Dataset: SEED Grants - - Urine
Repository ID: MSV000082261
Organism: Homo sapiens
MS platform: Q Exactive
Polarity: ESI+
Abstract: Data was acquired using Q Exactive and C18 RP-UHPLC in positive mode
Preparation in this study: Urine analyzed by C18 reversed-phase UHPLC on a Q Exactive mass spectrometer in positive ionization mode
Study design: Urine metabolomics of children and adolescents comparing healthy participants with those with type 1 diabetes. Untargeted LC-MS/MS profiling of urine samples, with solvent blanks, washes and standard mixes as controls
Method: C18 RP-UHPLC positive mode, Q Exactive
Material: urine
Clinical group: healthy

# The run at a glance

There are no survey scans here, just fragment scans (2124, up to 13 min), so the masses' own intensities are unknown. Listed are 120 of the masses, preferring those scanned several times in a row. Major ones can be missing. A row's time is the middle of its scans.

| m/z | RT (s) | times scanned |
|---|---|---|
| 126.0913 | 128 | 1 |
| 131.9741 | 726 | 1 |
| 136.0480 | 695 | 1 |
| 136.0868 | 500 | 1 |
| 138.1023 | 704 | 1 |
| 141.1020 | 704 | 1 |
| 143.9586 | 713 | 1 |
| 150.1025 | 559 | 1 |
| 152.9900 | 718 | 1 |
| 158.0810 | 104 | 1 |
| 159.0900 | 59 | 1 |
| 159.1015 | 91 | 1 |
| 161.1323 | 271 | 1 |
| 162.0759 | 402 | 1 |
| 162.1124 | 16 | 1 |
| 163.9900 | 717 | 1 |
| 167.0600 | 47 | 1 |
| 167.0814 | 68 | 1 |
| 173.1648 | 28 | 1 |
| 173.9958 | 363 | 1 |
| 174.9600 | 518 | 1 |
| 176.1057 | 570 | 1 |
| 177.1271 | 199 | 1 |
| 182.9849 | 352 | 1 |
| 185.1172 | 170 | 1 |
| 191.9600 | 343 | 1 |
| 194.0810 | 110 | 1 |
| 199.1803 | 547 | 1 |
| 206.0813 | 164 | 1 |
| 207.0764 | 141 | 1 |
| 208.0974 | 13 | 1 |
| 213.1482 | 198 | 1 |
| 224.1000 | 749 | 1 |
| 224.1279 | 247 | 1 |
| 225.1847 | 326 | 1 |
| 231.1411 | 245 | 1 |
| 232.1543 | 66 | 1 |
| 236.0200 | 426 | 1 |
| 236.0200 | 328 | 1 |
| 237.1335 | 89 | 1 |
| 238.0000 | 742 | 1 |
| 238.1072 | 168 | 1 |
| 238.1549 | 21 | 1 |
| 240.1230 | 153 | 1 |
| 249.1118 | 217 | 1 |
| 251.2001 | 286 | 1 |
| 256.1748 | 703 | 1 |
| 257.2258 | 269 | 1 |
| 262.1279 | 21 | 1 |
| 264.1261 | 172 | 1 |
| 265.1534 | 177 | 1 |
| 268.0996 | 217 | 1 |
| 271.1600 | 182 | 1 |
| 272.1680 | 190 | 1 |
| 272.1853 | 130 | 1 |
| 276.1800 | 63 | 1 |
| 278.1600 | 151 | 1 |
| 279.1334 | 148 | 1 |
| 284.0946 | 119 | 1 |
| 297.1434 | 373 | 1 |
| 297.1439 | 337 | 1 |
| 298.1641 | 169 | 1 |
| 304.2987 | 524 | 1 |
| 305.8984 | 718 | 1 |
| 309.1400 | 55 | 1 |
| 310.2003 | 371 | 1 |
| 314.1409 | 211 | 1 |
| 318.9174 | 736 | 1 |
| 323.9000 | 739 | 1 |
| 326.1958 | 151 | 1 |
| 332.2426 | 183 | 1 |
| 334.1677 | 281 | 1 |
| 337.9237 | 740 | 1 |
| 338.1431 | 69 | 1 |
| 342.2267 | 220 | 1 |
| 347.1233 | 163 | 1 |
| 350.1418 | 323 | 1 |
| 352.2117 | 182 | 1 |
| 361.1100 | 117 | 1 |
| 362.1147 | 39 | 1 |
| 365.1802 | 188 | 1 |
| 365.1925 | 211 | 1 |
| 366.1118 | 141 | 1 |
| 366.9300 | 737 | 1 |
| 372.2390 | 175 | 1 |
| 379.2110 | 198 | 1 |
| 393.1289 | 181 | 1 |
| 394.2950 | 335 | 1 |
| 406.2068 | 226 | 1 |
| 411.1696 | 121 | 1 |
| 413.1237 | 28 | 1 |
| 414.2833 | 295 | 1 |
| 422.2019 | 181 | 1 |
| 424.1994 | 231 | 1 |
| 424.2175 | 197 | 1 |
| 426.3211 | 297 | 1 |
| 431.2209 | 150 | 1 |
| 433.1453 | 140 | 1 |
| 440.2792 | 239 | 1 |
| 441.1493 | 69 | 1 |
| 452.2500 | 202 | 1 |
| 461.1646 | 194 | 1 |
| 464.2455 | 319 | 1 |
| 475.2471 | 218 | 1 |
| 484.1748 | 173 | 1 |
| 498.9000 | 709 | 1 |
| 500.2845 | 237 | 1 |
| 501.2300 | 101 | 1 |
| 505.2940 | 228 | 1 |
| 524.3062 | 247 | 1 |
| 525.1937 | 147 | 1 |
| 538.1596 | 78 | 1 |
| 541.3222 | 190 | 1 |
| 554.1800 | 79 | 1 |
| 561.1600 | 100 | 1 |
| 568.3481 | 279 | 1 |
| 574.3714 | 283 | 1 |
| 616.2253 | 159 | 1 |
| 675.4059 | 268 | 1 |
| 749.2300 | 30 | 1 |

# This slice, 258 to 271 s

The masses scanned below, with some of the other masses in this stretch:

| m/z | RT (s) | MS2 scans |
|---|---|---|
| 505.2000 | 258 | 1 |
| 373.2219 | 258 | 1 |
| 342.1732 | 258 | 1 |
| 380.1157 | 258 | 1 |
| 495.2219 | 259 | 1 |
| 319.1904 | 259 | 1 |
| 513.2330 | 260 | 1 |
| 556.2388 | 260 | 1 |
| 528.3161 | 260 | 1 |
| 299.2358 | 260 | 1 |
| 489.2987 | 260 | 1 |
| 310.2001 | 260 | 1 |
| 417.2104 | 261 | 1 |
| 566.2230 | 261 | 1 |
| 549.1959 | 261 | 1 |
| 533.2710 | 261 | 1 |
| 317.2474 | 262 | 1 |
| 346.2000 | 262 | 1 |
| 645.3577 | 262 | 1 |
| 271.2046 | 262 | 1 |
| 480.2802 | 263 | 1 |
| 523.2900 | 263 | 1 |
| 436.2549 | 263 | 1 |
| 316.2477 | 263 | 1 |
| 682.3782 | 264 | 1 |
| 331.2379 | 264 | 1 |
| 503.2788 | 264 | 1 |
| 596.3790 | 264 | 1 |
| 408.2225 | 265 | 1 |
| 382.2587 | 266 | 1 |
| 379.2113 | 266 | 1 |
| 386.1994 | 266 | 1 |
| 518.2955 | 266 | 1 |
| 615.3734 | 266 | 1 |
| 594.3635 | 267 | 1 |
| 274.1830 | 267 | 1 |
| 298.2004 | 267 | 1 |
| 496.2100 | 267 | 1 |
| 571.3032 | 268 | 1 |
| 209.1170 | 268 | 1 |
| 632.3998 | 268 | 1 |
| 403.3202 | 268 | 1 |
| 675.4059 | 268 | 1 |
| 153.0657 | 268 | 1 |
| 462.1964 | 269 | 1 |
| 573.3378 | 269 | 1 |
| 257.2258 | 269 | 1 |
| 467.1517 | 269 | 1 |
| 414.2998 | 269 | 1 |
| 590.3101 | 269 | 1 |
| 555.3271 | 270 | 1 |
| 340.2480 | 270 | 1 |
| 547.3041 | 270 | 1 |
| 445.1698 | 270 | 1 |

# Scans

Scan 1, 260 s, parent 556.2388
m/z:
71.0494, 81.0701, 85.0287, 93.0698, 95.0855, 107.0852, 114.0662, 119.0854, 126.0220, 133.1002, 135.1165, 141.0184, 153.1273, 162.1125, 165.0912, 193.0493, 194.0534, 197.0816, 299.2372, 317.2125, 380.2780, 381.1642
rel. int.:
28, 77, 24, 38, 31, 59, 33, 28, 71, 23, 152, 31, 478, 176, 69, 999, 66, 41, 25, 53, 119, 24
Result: Ion C26H38NO12+, likely [M+NH4]+ of C26H34O12; structure open. Confidence 0.95.
Peak formulas, by exact mass:
  81.0701 = C6H9+
  107.0852 = C8H11+
  135.1165 = C10H15+
  153.1273 = C10H17O+
  162.1125 = C7H16NO3+
  165.0912 = C10H13O2+
  193.0493 = C10H9O4+
  197.0816 = C10H13O4+
  317.2125 = C20H29O3+

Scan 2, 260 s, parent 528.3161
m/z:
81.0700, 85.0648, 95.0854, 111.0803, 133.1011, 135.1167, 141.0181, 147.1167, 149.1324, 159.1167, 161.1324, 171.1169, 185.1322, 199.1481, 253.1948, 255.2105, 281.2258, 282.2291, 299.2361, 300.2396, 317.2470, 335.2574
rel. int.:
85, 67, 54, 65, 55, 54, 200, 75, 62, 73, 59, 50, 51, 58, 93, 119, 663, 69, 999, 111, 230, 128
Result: Ion C27H46NO9+, likely [M+NH4]+ of C27H42O9; structure open. Confidence 0.99.
Peak formulas, by exact mass:
  81.0700 = C6H9+
  85.0648 = C5H9O+
  95.0854 = C7H11+
  111.0803 = C7H11O+
  133.1011 = C10H13+
  135.1167 = C10H15+
  141.0181 = C6H5O4+
  147.1167 = C11H15+
  149.1324 = C11H17+
  159.1167 = C12H15+
  161.1324 = C12H17+
  171.1169 = C13H15+
  185.1322 = C14H17+
  199.1481 = C15H19+
  253.1948 = C19H25+
  255.2105 = C19H27+
  281.2258 = C21H29+
  299.2361 = C21H31O+
  317.2470 = C21H33O2+
  335.2574 = C21H35O3+ (C6H11NO6 lost)

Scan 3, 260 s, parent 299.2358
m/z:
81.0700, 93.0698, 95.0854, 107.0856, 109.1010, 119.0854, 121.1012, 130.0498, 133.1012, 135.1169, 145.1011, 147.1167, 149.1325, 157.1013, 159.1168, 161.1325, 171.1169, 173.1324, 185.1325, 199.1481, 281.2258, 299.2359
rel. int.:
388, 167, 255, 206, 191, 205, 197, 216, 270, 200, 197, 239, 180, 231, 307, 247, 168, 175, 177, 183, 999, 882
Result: Precursor ion composition C21H31O+; no structure assigned.
Peak formulas, by exact mass:
  81.0700 = C6H9+
  93.0698 = C7H9+
  95.0854 = C7H11+
  107.0856 = C8H11+ (C13H20O lost)
  109.1010 = C8H13+ (C13H18O lost)
  119.0854 = C9H11+ (C12H20O lost)
  121.1012 = C9H13+ (C12H18O lost)
  133.1012 = C10H13+ (C11H18O lost)
  135.1169 = C10H15+ (C11H16O lost)
  145.1011 = C11H13+ (C10H18O lost)
  147.1167 = C11H15+ (C10H16O lost)
  149.1325 = C11H17+ (C10H14O lost)
  157.1013 = C12H13+ (C9H18O lost)
  159.1168 = C12H15+ (C9H16O lost)
  161.1325 = C12H17+ (C9H14O lost)
  171.1169 = C13H15+ (C8H16O lost)
  173.1324 = C13H17+ (C8H14O lost)
  185.1325 = C14H17+ (C7H14O lost)
  199.1481 = C15H19+ (C6H12O lost)
  281.2258 = C21H29+ (H2O lost)
  299.2359 = C21H31O+ (precursor)

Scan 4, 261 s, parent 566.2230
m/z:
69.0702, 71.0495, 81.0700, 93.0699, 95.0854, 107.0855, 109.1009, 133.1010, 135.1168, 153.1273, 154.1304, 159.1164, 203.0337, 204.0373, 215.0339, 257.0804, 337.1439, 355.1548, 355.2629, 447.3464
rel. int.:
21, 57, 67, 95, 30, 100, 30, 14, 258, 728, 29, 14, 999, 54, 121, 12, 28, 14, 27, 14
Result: Ion C27H36NO12+, likely [M+NH4]+ of C27H32O12; structure open. Confidence 1.00.
Peak formulas, by exact mass:
  71.0495 = C4H7O+
  81.0700 = C6H9+
  93.0699 = C7H9+
  107.0855 = C8H11+
  135.1168 = C10H15+
  153.1273 = C10H17O+
  203.0337 = C11H7O4+
  215.0339 = C12H7O4+

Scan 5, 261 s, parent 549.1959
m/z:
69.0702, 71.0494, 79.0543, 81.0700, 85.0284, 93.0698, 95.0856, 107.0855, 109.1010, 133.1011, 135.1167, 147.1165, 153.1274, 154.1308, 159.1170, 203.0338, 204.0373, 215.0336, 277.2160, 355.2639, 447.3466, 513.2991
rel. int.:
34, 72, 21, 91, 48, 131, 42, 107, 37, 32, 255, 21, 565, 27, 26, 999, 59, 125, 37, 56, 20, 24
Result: Comes out with scan 4, and the two masses fit one molecule, C27H32O12, as [M+NH4]+ there and [M+H]+ here. So this ion is probably C27H33O12+.
Peak formulas, by exact mass:
  71.0494 = C4H7O+
  81.0700 = C6H9+
  85.0284 = C4H5O2+
  93.0698 = C7H9+
  95.0856 = C7H11+
  107.0855 = C8H11+
  135.1167 = C10H15+
  153.1274 = C10H17O+
  203.0338 = C11H7O4+
  215.0336 = C12H7O4+

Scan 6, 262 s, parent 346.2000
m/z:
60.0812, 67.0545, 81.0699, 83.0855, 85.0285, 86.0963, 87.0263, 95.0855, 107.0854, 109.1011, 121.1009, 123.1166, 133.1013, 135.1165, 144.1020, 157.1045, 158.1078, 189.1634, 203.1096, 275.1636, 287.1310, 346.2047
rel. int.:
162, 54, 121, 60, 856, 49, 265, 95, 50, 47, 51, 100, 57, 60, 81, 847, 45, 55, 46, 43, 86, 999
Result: By mass alone: 144.1020 C7H14NO2+, 135.1165 C10H15+, 133.1013 C10H13+, 123.1166 C9H15+, 121.1009 C9H13+, 109.1011 C8H13+, 107.0854 C8H11+, 95.0855 C7H11+, 86.0963 C5H12N+, 85.0285 C4H5O2+, 83.0855 C6H11+, 81.0699 C6H9+, 67.0545 C5H7+, 60.0812 C3H10N+. Formula: undetermined. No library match.

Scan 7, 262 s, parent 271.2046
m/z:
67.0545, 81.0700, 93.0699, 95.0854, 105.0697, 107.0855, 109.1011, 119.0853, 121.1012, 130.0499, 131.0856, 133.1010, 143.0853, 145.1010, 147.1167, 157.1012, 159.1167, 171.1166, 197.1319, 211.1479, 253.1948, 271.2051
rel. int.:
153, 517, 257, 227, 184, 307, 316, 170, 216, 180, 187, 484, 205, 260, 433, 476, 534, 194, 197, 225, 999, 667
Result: The ion is C19H27O+. Confidence 1.00.
Peak formulas, by exact mass:
  67.0545 = C5H7+
  81.0700 = C6H9+ (C13H18O lost)
  93.0699 = C7H9+ (C12H18O lost)
  95.0854 = C7H11+ (C12H16O lost)
  105.0697 = C8H9+ (C11H18O lost)
  107.0855 = C8H11+ (C11H16O lost)
  109.1011 = C8H13+ (C11H14O lost)
  119.0853 = C9H11+ (C10H16O lost)
  121.1012 = C9H13+ (C10H14O lost)
  131.0856 = C10H11+ (C9H16O lost)
  133.1010 = C10H13+ (C9H14O lost)
  143.0853 = C11H11+ (C8H16O lost)
  145.1010 = C11H13+ (C8H14O lost)
  147.1167 = C11H15+ (C8H12O lost)
  157.1012 = C12H13+ (C7H14O lost)
  159.1167 = C12H15+ (C7H12O lost)
  171.1166 = C13H15+ (C6H12O lost)
  197.1319 = C15H17+ (C4H10O lost)
  211.1479 = C16H19+ (C3H8O lost)
  253.1948 = C19H25+ (H2O lost)
  271.2051 = C19H27O+ (precursor)

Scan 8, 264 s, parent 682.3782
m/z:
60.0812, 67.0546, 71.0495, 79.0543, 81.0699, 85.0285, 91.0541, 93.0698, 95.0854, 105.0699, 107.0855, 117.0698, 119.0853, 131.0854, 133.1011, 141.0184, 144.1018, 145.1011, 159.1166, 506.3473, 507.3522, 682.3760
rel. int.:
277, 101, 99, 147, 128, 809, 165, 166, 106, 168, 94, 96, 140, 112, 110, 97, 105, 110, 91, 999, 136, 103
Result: Ion C35H56NO12+, likely [M+H]+ of C35H55NO12; structure open. Confidence 0.71.
Peak formulas, by exact mass:
  60.0812 = C3H10N+
  67.0546 = C5H7+
  71.0495 = C4H7O+
  79.0543 = C6H7+
  81.0699 = C6H9+
  85.0285 = C4H5O2+
  91.0541 = C7H7+
  93.0698 = C7H9+
  95.0854 = C7H11+
  105.0699 = C8H9+
  107.0855 = C8H11+
  117.0698 = C9H9+
  119.0853 = C9H11+
  131.0854 = C10H11+
  133.1011 = C10H13+
  141.0184 = C6H5O4+
  144.1018 = C7H14NO2+
  145.1011 = C11H13+
  159.1166 = C12H15+
  506.3473 = C29H48NO6+ (C6H8O6 lost)
  682.3760 = C35H56NO12+ (precursor)

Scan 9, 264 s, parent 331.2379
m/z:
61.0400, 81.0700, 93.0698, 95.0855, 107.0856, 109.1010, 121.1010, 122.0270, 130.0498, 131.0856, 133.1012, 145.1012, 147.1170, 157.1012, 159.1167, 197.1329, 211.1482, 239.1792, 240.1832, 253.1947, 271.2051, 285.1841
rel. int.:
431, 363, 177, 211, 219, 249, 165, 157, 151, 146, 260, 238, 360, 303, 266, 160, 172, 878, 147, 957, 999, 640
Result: Tentative composition C20H31N2O2+. This spectrum alone may not be enough to confirm it. Confidence 0.54.
Peak formulas, by exact mass:
  81.0700 = C6H9+
  93.0698 = C7H9+
  95.0855 = C7H11+
  107.0856 = C8H11+
  109.1010 = C8H13+
  121.1010 = C9H13+
  131.0856 = C10H11+
  133.1012 = C10H13+ (C10H18N2O2 lost)
  145.1012 = C11H13+ (C9H18N2O2 lost)
  147.1170 = C11H15+ (C9H16N2O2 lost)
  157.1012 = C12H13+ (C8H18N2O2 lost)
  159.1167 = C12H15+ (C8H16N2O2 lost)
  197.1329 = C15H17+ (C5H14N2O2 lost)
  211.1482 = C16H19+ (C4H12N2O2 lost)
  239.1792 = C18H23+ (C2H8N2O2 lost)
  253.1947 = C19H25+ (CH6N2O2 lost)
  271.2051 = C19H27O+ (CH4N2O lost)
  285.1841 = C19H25O2+ (CH6N2 lost)

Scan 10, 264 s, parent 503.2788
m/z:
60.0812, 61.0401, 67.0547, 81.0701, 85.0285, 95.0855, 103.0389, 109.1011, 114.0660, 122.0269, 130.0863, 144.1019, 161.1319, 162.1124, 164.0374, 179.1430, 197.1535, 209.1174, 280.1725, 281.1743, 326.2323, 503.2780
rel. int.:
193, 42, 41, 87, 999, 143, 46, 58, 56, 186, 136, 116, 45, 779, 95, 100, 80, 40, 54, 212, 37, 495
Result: Tentative composition C24H43N2O7S+. Confidence 0.67.
Candidates for C24H42N2O7S [M+H]+, with the chance of each:
  CCCCCCCC=CC(CC(=O)OC(CC(=O)[O-])C[N+](C)(C)C)SCC(NC(C)=O)C(=O)O (in silico), p=0.10
  CCCCCCCC=CC(CC(=O)OC(CCC(=O)[O-])[N+](C)(C)C)SCC(NC(C)=O)C(=O)O (in silico), p=0.04
  none of these, p=0.86
Peak formulas, by exact mass:
  60.0812 = C3H10N+
  67.0547 = C5H7+
  81.0701 = C6H9+
  85.0285 = C4H5O2+
  95.0855 = C7H11+
  103.0389 = C4H7O3+
  109.1011 = C8H13+
  122.0269 = C3H8NO2S+
  130.0863 = C6H12NO2+
  144.1019 = C7H14NO2+
  161.1319 = C12H17+
  162.1124 = C7H16NO3+
  164.0374 = C5H10NO3S+
  179.1430 = C12H19O+
  197.1535 = C12H21O2+
  209.1174 = C12H17O3+
  280.1725 = C16H26NOS+
  281.1743 = C16H25O4+
  503.2780 = C24H43N2O7S+ (precursor)

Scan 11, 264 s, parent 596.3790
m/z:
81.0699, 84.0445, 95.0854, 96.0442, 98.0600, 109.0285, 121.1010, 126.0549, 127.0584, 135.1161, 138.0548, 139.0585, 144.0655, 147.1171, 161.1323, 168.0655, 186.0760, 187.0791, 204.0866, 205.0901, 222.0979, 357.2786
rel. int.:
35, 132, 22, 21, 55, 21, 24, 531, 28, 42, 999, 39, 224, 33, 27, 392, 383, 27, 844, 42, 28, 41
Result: [M+H]+ of C32H53NO9; a weak lead is CC(=O)NC1C(OC2CC3C4CCC(C(C)CCC(=O)O)C4(C)CCC3C3(C)CCC(O)CC23)OC(CO)C(O)C1O or something close to it. Confidence 0.52.
Candidates for C32H53NO9 [M+H]+, with the chance of each:
  CC(=O)NC1C(OC2CC3C4CCC(C(C)CCC(=O)O)C4(C)CCC3C3(C)CCC(O)CC23)OC(CO)C(O)C1O, p=0.11
  CC(=O)NC1C(OC2CCC3(C)C(C2)CC(O)C2C3CCC3(C)C(C(C)CCC(=O)O)CCC23)OC(CO)C(O)C1O, p=0.08
  CC(=O)NC1C(OC2CC3CC(O)CCC3(C)C3CCC4(C)C(C(C)CCC(=O)O)CCC4C23)OC(CO)C(O)C1O, p=0.05
  CC(=O)NC1C(OC2CCC3(C)C(CCC4C3CC(O)C3(C)C(C(C)CCC(=O)O)CCC43)C2)OC(CO)C(O)C1O, p=0.05
  CC(=O)NC1C(OC2CCC3(C)C(C2)C(O)CC2C4CCC(C(C)CCC(=O)O)C4(C)CCC23)OC(CO)C(O)C1O, p=0.04
  none of these, p=0.67
Peak formulas, by exact mass:
  84.0445 = C4H6NO+
  98.0600 = C5H8NO+
  126.0549 = C6H8NO2+
  135.1161 = C10H15+
  138.0548 = C7H8NO2+
  144.0655 = C6H10NO3+
  168.0655 = C8H10NO3+
  186.0760 = C8H12NO4+
  204.0866 = C8H14NO5+
  357.2786 = C24H37O2+

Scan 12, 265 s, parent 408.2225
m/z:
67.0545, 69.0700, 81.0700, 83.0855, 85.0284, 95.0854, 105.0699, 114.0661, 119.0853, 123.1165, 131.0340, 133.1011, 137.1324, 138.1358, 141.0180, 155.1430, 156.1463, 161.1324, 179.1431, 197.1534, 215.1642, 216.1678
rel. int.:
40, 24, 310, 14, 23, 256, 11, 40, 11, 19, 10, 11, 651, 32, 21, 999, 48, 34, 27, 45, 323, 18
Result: Ion C18H34NO9+, likely [M+NH4]+ of C18H30O9; structure open. Confidence 0.82.
Peak formulas, by exact mass:
  67.0545 = C5H7+
  81.0700 = C6H9+
  95.0854 = C7H11+
  137.1324 = C10H17+
  155.1430 = C10H19O+
  197.1534 = C12H21O2+
  215.1642 = C12H23O3+ (C6H11NO6 lost)

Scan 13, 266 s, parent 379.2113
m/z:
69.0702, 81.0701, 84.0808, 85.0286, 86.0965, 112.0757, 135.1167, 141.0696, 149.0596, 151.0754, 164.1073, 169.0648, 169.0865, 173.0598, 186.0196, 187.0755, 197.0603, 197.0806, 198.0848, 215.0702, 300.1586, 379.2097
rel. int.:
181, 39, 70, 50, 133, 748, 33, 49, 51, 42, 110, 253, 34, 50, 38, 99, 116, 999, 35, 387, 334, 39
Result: By mass alone: 164.1073 C10H14NO+, 86.0965 C5H12N+, 85.0286 C4H5O2+, 84.0808 C5H10N+, 69.0702 C5H9+. Formula: undetermined. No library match.

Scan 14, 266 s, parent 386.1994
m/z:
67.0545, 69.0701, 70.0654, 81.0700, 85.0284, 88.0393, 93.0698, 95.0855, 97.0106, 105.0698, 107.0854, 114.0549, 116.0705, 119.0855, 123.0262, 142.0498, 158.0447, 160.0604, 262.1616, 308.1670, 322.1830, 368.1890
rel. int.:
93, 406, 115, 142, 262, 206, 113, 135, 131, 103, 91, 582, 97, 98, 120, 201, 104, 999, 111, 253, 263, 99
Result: Tentative composition C19H32NO5S+. Confidence 0.81.
Peak formulas, by exact mass:
  67.0545 = C5H7+
  69.0701 = C5H9+
  70.0654 = C4H8N+
  81.0700 = C6H9+
  85.0284 = C4H5O2+
  88.0393 = C3H6NO2+
  93.0698 = C7H9+
  95.0855 = C7H11+
  97.0106 = C5H5S+
  105.0698 = C8H9+
  107.0854 = C8H11+
  114.0549 = C5H8NO2+
  116.0705 = C5H10NO2+
  119.0855 = C9H11+
  123.0262 = C7H7S+
  142.0498 = C6H8NO3+
  158.0447 = C6H8NO4+
  160.0604 = C6H10NO4+
  262.1616 = C16H24NS+ (C3H8O5 lost)
  308.1670 = C17H26NO2S+ (C2H6O3 lost)
  322.1830 = C18H28NO2S+ (CH2O2 + H2O lost)
  368.1890 = C19H30NO4S+ (H2O lost)

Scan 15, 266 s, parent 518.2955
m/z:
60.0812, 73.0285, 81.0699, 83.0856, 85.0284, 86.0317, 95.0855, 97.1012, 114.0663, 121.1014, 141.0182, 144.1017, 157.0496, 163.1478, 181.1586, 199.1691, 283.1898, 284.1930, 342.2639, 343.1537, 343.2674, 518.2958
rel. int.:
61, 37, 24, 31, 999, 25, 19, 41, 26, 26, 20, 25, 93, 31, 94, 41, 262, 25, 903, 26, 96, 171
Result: Losses from the precursor: C6H8O6 to 342.2639. By mass alone: 85.0284 C4H5O2+, 60.0812 C3H10N+. Formula: undetermined. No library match.

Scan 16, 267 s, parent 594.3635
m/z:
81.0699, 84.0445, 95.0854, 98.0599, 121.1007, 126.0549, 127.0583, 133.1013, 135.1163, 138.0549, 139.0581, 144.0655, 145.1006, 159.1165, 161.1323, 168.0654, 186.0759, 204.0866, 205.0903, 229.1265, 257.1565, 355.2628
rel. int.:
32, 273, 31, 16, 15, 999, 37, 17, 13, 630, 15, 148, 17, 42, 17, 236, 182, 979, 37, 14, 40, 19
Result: [M+H]+ of C32H51NO9; a weak lead is CC(=O)NC1C(OC2C=C3CC(O)CCC3(C)C3CCC4(C)C(C(C)CCC(=O)O)CCC4C23)OC(CO)C(O)C1O or something close to it. Confidence 0.51.
Candidates, with the chance of each:
  CC(=O)NC1C(OC2C=C3CC(O)CCC3(C)C3CCC4(C)C(C(C)CCC(=O)O)CCC4C23)OC(CO)C(O)C1O as [M+H]+, p=0.34
  CC(=O)NC1C(OC2CCC3(C)C(C2)C(O)C(O)C2C4CCC(C(C)CCC(=O)O)C4(C)CCC23)OC(CO)C(O)C1O as [M+H-H2O]+, p=0.08
  none of these, p=0.58
Peak formulas, by exact mass:
  84.0445 = C4H6NO+
  126.0549 = C6H8NO2+
  138.0549 = C7H8NO2+
  144.0655 = C6H10NO3+
  159.1165 = C12H15+
  168.0654 = C8H10NO3+
  186.0759 = C8H12NO4+
  204.0866 = C8H14NO5+

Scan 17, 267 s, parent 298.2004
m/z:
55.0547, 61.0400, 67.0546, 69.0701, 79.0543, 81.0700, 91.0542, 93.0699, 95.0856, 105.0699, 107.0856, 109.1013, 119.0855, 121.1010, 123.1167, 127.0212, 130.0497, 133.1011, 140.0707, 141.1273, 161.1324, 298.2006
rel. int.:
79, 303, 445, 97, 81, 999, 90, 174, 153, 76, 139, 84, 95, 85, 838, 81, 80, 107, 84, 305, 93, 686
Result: Level 4: C16H27NO4 | [M+H]+.
Peak formulas, by exact mass:
  55.0547 = C4H7+
  67.0546 = C5H7+
  69.0701 = C5H9+
  79.0543 = C6H7+
  81.0700 = C6H9+
  91.0542 = C7H7+
  93.0699 = C7H9+
  95.0856 = C7H11+
  105.0699 = C8H9+ (C8H19NO4 lost)
  107.0856 = C8H11+ (C8H17NO4 lost)
  109.1013 = C8H13+ (C8H15NO4 lost)
  119.0855 = C9H11+ (C7H17NO4 lost)
  121.1010 = C9H13+ (C7H15NO4 lost)
  123.1167 = C9H15+ (C7H13NO4 lost)
  130.0497 = C5H8NO3+ (C11H20O lost)
  133.1011 = C10H13+ (C6H15NO4 lost)
  140.0707 = C7H10NO2+ (C9H18O2 lost)
  141.1273 = C9H17O+ (C7H11NO3 lost)
  161.1324 = C12H17+ (C4H11NO4 lost)
  298.2006 = C16H28NO4+ (precursor)

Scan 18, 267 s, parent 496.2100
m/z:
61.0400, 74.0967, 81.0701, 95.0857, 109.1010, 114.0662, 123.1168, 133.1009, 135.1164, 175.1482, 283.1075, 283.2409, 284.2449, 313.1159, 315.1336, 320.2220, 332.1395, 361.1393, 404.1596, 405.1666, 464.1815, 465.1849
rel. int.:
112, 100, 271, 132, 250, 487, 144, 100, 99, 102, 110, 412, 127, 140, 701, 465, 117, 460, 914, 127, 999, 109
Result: By mass alone: 135.1164 C10H15+, 133.1009 C10H13+, 123.1168 C9H15+, 109.1010 C8H13+, 95.0857 C7H11+, 81.0701 C6H9+, 74.0967 C4H12N+. Formula: undetermined. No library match.

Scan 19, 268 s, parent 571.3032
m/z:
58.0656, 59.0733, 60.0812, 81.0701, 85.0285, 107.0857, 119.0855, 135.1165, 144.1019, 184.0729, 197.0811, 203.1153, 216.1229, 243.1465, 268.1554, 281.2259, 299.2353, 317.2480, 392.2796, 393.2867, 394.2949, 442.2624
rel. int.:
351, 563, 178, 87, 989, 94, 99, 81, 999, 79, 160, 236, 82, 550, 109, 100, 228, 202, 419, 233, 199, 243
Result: Tentative composition C28H47N2O8S+. Confidence 0.61.
Peak formulas, by exact mass:
  58.0656 = C3H8N+
  60.0812 = C3H10N+
  81.0701 = C6H9+
  85.0285 = C4H5O2+
  107.0857 = C8H11+
  119.0855 = C9H11+
  135.1165 = C10H15+
  144.1019 = C7H14NO2+
  197.0811 = C10H13O4+
  216.1229 = C10H18NO4+
  268.1554 = C14H22NO4+
  281.2259 = C21H29+
  299.2353 = C21H31O+
  317.2480 = C21H33O2+
  392.2796 = C23H38NO4+ (C5H9NO4S lost)
  394.2949 = C23H40NO4+ (C5H7NO4S lost)
  442.2624 = C23H40NO5S+ (C5H7NO3 lost)

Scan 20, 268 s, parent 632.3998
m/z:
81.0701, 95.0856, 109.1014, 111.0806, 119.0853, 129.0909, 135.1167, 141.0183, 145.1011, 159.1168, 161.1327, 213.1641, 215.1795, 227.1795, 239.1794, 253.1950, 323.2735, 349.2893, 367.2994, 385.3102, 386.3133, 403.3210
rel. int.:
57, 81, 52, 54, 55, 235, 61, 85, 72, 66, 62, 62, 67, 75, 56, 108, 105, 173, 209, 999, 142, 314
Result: Ion C32H58NO11+, likely [M+NH4]+ of C32H54O11; structure open.

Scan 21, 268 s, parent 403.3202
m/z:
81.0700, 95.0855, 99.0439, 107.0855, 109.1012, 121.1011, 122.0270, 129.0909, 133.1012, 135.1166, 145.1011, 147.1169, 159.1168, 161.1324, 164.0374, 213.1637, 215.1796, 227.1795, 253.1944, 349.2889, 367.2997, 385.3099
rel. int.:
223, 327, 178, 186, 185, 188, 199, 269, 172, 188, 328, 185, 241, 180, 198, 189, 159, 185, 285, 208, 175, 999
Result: The ion is C26H43O3+. Confidence 1.00.
Peak formulas, by exact mass:
  81.0700 = C6H9+
  95.0855 = C7H11+
  99.0439 = C5H7O2+
  107.0855 = C8H11+
  109.1012 = C8H13+
  121.1011 = C9H13+
  129.0909 = C7H13O2+
  133.1012 = C10H13+
  135.1166 = C10H15+
  145.1011 = C11H13+
  147.1169 = C11H15+
  159.1168 = C12H15+
  161.1324 = C12H17+
  213.1637 = C16H21+ (C10H22O3 lost)
  215.1796 = C16H23+ (C10H20O3 lost)
  227.1795 = C17H23+ (C9H20O3 lost)
  349.2889 = C26H37+ (3 H2O lost)
  367.2997 = C26H39O+ (2 H2O lost)
  385.3099 = C26H41O2+ (H2O lost)

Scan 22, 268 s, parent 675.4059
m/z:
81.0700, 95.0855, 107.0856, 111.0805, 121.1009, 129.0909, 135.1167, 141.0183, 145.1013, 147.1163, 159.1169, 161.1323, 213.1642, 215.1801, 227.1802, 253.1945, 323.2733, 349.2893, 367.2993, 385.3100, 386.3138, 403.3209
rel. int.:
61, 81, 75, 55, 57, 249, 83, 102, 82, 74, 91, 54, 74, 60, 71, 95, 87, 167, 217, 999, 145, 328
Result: By mass alone: 161.1323 C12H17+, 159.1169 C12H15+, 147.1163 C11H15+, 145.1013 C11H13+, 135.1167 C10H15+, 121.1009 C9H13+, 111.0805 C7H11O+, 107.0856 C8H11+, 95.0855 C7H11+, 81.0700 C6H9+. Candidate ion formulas, none certain: C36H60NaO10+ 0.17. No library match.

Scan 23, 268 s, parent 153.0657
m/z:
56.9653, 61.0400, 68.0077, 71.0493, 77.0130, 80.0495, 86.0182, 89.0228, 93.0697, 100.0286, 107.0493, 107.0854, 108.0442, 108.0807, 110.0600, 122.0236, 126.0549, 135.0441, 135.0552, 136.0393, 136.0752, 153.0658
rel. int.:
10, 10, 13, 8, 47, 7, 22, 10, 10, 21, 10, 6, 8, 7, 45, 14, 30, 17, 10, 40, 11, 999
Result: Likely N1-Methyl-2-pyridone-5-carboxamide, Cn1cc(C(N)=O)ccc1=O (C7H8N2O2, [M+H]+). Confidence 0.86.
Candidates for C7H8N2O2 [M+H]+, with the chance of each:
  N1-Methyl-2-pyridone-5-carboxamide, Cn1cc(C(N)=O)ccc1=O, p=0.86
  none of these, p=0.14
Peak formulas, by exact mass:
  71.0493 = C4H7O+ (C3H2N2O lost)
  77.0130 = C4HN2+ (C3H8O2 lost)
  80.0495 = C5H6N+ (C2H3NO2 lost)
  108.0442 = C6H6NO+ (CH3NO lost)
  110.0600 = C6H8NO+ (HNCO lost)
  122.0236 = C6H4NO2+ (CH5N lost)
  126.0549 = C6H8NO2+ (HCN lost)
  135.0552 = C7H7N2O+ (H2O lost)
  136.0393 = C7H6NO2+ (NH3 lost)
  153.0658 = C7H9N2O2+ (precursor)

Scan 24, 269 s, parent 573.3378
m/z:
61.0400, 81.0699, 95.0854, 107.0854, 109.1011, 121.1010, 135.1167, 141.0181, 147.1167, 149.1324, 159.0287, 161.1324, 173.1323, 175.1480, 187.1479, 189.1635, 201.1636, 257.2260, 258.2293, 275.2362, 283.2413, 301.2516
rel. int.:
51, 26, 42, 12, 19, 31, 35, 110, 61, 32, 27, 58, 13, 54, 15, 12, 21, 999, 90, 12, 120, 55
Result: By mass alone: 161.1324 C12H17+, 147.1167 C11H15+. Candidate ion formulas, none certain: C28H49N2O10+ 0.30. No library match.

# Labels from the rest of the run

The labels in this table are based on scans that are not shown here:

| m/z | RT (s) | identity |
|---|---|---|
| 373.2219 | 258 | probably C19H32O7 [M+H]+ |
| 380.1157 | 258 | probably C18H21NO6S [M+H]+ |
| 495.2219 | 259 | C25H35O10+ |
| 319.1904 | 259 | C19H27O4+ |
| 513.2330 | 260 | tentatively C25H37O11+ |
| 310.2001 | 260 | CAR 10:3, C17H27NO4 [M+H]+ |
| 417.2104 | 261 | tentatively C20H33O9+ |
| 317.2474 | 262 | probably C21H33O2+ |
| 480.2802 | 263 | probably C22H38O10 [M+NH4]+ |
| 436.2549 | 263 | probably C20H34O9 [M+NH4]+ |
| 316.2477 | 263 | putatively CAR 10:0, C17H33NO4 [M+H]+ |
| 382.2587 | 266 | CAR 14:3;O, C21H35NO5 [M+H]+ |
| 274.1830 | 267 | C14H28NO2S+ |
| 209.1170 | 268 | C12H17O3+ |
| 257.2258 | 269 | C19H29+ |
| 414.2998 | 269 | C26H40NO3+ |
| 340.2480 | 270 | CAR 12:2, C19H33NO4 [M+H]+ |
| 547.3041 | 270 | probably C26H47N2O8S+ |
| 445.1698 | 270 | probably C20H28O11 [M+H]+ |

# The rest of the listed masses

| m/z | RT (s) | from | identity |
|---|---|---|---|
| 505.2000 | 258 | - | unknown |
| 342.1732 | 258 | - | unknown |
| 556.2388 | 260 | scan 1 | probably C26H34O12 [M+NH4]+ |
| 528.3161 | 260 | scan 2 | probably C27H42O9 [M+NH4]+ |
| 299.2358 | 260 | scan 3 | C21H31O+ |
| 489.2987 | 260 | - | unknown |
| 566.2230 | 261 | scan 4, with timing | probably [M+NH4]+ of the molecule that gives 549.1959 (C27H32O12) |
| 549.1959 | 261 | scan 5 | probably C27H32O12 [M+H]+ |
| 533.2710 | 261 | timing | probably [M+Na]+ of the molecule that gives 528.3161 (C27H42O9) |
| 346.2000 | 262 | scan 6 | unknown |
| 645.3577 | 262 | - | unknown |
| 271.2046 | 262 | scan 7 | C19H27O+ |
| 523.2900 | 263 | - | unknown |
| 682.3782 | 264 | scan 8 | probably C35H55NO12 [M+H]+ |
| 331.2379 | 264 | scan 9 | tentatively C20H31N2O2+ |
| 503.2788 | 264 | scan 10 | tentatively C24H43N2O7S+ |
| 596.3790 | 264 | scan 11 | tentatively CC(=O)NC1C(OC2CC3C4CCC(C(C)CCC(=O)O)C4(C)CCC3C3(C)CCC(O)CC23)OC(CO)C(O)C1O or an isomer, C32H53NO9 [M+H]+ |
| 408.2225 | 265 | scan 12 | probably C18H30O9 [M+NH4]+ |
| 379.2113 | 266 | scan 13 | unknown |
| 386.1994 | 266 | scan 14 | tentatively C19H32NO5S+ |
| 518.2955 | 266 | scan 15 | unknown |
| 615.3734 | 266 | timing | probably [M+H]+ of the molecule that gives 632.3998 (C32H54O11) |
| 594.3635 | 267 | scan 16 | tentatively CC(=O)NC1C(OC2C=C3CC(O)CCC3(C)C3CCC4(C)C(C(C)CCC(=O)O)CCC4C23)OC(CO)C(O)C1O or an isomer, C32H51NO9 [M+H]+ |
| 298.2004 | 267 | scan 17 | probably C16H27NO4 [M+H]+ |
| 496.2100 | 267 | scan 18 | unknown |
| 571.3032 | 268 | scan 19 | tentatively C28H47N2O8S+ |
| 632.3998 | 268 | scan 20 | probably C32H54O11 [M+NH4]+ |
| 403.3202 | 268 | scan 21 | C26H43O3+ |
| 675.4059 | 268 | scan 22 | unknown |
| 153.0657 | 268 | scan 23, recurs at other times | likely N1-Methyl-2-pyridone-5-carboxamide, C7H8N2O2 [M+H]+ (perhaps background, or a peak's tail) |
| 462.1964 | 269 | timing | probably [M+NH4]+ of the molecule that gives 445.1698 (C20H28O11) |
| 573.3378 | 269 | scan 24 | unknown |
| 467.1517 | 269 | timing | probably [M+Na]+ of the molecule that gives 445.1698 (C20H28O11) |
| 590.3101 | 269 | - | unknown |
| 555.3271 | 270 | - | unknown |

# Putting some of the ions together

- At 260 s, 2 masses probably come from one molecule, C27H42O9: 528.3161 [M+NH4]+ and 533.2710 [M+Na]+.
- At 261 s, 2 masses probably come from one molecule, C27H32O12: 549.1959 [M+H]+ and 566.2230 [M+NH4]+.
- At 268 s, 2 masses probably come from one molecule, C32H54O11: 632.3998 [M+NH4]+ and 615.3734 [M+H]+.
- At 270 s, 3 masses probably come from one molecule, C20H28O11: 445.1698 [M+H]+, 467.1517 [M+Na]+ and 462.1964 [M+NH4]+.